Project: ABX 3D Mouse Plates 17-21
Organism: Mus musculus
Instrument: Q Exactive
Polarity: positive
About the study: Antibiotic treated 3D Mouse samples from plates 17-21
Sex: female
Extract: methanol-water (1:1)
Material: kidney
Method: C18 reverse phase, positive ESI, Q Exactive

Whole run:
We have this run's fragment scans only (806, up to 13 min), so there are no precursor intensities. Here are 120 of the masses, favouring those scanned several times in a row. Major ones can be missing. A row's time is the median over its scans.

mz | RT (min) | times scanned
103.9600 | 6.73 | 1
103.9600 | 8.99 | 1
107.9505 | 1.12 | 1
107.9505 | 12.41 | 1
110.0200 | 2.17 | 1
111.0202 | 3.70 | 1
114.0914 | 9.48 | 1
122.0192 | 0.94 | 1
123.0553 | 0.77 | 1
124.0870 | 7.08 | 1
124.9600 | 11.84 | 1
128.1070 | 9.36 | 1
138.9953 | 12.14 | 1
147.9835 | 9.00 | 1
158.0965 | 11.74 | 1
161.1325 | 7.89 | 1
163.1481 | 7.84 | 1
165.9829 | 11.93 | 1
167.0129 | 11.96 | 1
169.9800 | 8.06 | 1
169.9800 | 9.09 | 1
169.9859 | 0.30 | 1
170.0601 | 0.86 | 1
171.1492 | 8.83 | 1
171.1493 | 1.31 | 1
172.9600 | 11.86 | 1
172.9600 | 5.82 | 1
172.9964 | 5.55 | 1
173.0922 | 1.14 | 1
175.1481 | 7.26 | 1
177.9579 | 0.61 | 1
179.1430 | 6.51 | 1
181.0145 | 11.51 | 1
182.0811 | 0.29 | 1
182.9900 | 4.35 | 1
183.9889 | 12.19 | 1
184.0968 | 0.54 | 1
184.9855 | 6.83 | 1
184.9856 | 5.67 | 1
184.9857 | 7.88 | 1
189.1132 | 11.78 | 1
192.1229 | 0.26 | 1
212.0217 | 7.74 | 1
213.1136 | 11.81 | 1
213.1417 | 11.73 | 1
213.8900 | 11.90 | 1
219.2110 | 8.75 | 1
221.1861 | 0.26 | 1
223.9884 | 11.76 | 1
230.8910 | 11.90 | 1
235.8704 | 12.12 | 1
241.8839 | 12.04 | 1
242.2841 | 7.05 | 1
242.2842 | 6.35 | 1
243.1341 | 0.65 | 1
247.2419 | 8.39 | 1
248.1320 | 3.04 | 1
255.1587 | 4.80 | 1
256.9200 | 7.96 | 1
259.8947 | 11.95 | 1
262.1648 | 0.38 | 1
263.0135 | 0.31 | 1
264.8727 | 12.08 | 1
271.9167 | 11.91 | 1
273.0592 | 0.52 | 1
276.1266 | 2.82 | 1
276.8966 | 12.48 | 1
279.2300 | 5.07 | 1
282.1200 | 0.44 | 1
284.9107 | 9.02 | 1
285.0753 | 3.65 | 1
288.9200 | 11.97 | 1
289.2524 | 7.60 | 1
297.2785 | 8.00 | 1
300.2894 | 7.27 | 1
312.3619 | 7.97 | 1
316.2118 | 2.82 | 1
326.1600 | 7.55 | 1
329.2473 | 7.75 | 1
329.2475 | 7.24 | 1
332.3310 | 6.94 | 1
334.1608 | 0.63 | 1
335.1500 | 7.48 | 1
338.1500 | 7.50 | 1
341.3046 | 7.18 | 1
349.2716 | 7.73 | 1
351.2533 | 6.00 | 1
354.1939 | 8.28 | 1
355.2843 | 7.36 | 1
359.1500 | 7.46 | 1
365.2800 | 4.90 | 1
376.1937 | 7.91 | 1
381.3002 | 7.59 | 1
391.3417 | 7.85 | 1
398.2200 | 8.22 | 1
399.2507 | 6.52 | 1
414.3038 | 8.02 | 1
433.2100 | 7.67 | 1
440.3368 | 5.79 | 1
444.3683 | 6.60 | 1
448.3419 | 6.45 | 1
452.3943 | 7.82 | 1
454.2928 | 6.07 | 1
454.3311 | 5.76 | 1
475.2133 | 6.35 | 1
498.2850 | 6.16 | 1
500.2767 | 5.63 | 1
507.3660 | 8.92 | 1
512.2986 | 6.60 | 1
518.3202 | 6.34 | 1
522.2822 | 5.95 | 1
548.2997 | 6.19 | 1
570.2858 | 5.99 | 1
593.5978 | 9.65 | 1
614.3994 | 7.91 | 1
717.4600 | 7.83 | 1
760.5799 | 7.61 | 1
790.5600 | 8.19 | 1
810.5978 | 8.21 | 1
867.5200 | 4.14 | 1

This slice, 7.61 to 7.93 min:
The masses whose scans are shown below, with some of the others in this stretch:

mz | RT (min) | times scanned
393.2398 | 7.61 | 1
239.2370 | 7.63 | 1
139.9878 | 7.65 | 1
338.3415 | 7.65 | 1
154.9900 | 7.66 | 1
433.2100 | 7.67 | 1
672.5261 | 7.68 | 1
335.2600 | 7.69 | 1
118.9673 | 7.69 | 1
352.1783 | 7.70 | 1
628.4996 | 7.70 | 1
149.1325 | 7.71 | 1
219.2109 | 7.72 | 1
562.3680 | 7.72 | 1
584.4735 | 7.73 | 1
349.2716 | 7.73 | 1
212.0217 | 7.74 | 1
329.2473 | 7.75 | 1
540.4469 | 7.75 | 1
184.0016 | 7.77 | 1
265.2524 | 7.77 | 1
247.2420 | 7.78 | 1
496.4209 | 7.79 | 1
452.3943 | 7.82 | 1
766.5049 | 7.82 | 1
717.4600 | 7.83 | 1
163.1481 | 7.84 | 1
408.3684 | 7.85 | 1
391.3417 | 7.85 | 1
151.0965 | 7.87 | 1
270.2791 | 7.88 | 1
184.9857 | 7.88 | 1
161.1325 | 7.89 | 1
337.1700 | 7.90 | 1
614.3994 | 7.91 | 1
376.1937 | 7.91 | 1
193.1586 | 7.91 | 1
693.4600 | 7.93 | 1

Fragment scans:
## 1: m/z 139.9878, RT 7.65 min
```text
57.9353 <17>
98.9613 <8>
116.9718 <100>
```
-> Likely inorganic or metal-containing ion. A better scan would help confirm this.

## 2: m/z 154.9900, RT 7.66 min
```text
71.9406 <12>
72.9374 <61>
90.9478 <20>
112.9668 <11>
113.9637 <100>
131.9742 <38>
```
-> Likely inorganic or metal-containing ion.

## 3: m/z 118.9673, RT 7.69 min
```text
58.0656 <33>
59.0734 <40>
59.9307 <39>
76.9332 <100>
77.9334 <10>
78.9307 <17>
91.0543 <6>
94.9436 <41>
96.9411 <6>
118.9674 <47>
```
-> Likely inorganic or metal-containing ion.

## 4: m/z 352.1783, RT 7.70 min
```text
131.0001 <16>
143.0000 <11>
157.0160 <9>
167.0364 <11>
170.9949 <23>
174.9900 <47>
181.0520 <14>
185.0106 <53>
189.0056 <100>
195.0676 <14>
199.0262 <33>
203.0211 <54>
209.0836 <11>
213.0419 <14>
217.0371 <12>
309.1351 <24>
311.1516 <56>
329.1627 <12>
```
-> Likely metal adduct ion.

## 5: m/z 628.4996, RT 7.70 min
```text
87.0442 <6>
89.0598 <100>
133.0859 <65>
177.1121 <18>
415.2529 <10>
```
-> [M+NH4]+ of C32H66O10; a weak lead is CCCCCCCCCCCCCCOCCOCCOCCOCCOCCOCCOCCOCCOCCO or something close to it. Likely class: Organooxygen compounds.
Peak formulas, by exact mass: 415.2529 C18H39O10+; 177.1121 C8H17O4+; 133.0859 C6H13O3+; 89.0598 C4H9O2+; 87.0442 C4H7O2+

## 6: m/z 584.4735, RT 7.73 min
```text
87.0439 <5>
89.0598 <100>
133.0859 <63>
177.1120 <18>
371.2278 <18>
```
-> [M+NH4]+ of C30H62O9; a weak lead is CCCCCCCCCCCCCCOCCOCCOCCOCCOCCOCCOCCOCCO or something close to it. Likely class: Organooxygen compounds.
Peak formulas, by exact mass: 371.2278 C16H35O9+; 177.1120 C8H17O4+; 133.0859 C6H13O3+; 89.0598 C4H9O2+; 87.0439 C4H7O2+

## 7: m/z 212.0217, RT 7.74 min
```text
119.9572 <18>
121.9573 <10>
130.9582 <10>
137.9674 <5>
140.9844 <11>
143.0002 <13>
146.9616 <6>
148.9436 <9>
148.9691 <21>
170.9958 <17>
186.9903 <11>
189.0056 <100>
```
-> Likely inorganic or metal-containing ion. A better scan would help confirm this.

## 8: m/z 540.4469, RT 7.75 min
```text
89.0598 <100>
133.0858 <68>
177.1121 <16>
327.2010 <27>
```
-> [M+NH4]+ of C28H58O8; a weak lead is CCCCCCCCCCCCCCOCCOCCOCCOCCOCCOCCOCCO or something close to it. Likely class: Organooxygen compounds.
Peak formulas, by exact mass: 327.2010 C14H31O8+

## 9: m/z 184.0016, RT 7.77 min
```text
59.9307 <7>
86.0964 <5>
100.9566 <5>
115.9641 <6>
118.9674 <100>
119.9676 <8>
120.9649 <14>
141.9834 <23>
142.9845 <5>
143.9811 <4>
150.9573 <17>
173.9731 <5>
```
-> Likely inorganic or metal-containing ion.

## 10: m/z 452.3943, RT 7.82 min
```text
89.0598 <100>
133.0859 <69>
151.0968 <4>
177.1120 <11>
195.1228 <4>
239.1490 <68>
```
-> [M+NH4]+ of C24H50O6; probably CCCCCCCCCCCCCCOCCOCCOCCOCCOCCO or a near isomer. Likely class: Organooxygen compounds.
Peak formulas, by exact mass: 239.1490 C10H23O6+; 195.1228 C8H19O5+; 151.0968 C6H15O4+

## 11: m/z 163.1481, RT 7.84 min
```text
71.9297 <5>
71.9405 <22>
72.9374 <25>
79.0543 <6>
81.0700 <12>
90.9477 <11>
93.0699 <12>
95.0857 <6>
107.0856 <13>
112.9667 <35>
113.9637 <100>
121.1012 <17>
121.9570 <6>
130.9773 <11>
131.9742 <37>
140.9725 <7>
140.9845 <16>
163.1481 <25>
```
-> Ion formula probably C12H19+. Some main peaks are unassigned, so the spectrum may be mixed.

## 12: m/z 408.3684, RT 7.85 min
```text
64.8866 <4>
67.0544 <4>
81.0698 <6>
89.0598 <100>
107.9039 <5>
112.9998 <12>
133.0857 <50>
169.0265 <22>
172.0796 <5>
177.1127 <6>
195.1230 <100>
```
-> [M+NH4]+ of C22H46O5; a weak lead is 2-[2-[2-(2-tetradecoxyethoxy)ethoxy]ethoxy]ethanol, CCCCCCCCCCCCCCOCCOCCOCCOCCO or something close to it. Likely class: Organooxygen compounds.
Peak formulas, by exact mass: 195.1230 C8H19O5+; 81.0698 C6H9+; 67.0544 C5H7+

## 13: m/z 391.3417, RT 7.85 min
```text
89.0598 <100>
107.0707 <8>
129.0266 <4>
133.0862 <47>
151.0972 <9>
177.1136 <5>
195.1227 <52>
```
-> Appears at about the same time as scan 12, and the two masses fit one molecule, C22H46O5, as [M+NH4]+ there and [M+H]+ here. [M+H]+ of C22H46O5; probably 2-[2-[2-(2-tetradecoxyethoxy)ethoxy]ethoxy]ethanol, CCCCCCCCCCCCCCOCCOCCOCCOCCO or a near isomer. Likely class: Organooxygen compounds.
Peak formulas, by exact mass: 195.1227 C8H19O5+; 151.0972 C6H15O4+; 107.0707 C4H11O3+

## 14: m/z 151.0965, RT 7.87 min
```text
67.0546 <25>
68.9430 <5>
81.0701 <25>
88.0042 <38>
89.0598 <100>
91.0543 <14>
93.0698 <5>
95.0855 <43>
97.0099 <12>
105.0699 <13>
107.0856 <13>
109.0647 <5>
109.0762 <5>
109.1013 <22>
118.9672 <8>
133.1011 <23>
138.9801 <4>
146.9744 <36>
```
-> Likely Triethylene glycol, OCCOCCOCCO (C6H14O4, [M+H]+).

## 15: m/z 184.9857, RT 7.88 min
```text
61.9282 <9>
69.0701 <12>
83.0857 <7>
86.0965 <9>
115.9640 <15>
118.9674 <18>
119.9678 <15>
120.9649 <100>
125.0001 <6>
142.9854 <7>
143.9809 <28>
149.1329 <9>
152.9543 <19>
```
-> Likely inorganic or metal-containing ion.

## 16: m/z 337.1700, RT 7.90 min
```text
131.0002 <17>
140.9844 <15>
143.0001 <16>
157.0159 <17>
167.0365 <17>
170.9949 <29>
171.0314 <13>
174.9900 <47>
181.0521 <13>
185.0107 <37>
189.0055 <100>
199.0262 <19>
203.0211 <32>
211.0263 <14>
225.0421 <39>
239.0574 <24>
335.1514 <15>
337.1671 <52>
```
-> Reads as nickel adduct ion (NiC15H35O2S+).

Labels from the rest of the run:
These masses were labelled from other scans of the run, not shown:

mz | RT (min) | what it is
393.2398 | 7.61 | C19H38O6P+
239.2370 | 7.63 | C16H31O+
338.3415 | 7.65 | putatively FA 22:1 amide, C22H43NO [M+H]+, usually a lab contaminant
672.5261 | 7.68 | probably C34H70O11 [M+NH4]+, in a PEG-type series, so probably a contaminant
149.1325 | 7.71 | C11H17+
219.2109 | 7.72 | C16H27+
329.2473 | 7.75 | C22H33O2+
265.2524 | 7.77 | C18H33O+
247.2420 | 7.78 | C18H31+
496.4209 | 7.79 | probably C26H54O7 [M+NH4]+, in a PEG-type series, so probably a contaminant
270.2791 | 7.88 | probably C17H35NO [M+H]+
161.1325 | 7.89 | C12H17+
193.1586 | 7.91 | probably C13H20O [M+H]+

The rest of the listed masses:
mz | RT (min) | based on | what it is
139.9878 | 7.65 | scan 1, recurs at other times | probably an inorganic or metal-containing ion (perhaps background, or a peak's tail)
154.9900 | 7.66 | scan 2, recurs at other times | probably an inorganic or metal-containing ion (perhaps background, or a peak's tail)
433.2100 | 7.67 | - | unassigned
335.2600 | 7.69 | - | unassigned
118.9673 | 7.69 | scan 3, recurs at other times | probably an inorganic or metal-containing ion (perhaps background, or a peak's tail)
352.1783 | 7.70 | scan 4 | probably a metal adduct ion
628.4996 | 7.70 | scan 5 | tentatively CCCCCCCCCCCCCCOCCOCCOCCOCCOCCOCCOCCOCCOCCO or an isomer, C32H66O10 [M+NH4]+, usually a lab contaminant
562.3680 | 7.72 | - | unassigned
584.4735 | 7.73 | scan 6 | tentatively CCCCCCCCCCCCCCOCCOCCOCCOCCOCCOCCOCCOCCO or an isomer, C30H62O9 [M+NH4]+, usually a lab contaminant
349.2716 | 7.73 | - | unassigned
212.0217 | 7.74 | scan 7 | probably an inorganic or metal-containing ion
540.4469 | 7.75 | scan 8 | tentatively CCCCCCCCCCCCCCOCCOCCOCCOCCOCCOCCOCCO or an isomer, C28H58O8 [M+NH4]+, usually a lab contaminant
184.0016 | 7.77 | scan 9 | probably an inorganic or metal-containing ion
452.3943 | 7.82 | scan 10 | likely CCCCCCCCCCCCCCOCCOCCOCCOCCOCCO or an isomer, C24H50O6 [M+NH4]+, usually a lab contaminant
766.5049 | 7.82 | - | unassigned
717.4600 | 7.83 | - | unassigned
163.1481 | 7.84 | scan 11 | tentatively C12H19+ (the spectrum may be mixed)
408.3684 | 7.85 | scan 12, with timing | probably [M+NH4]+ of the molecule that gives 391.3417 (C22H46O5), usually a lab contaminant
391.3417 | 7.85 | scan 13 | likely 2-[2-[2-(2-tetradecoxyethoxy)ethoxy]ethoxy]ethanol or an isomer, C22H46O5 [M+H]+, usually a lab contaminant
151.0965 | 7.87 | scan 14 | likely Triethylene glycol, C6H14O4 [M+H]+, usually a lab contaminant
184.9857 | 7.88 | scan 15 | probably an inorganic or metal-containing ion
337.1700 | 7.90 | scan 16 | probably a nickel adduct ion
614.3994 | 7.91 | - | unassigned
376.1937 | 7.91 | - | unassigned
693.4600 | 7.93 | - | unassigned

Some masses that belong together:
- At 7.85 min, 2 masses probably come from one molecule, likely 2-[2-[2-(2-tetradecoxyethoxy)ethoxy]ethoxy]ethanol or an isomer (C22H46O5), usually a lab contaminant: 391.3417 [M+H]+ and 408.3684 [M+NH4]+.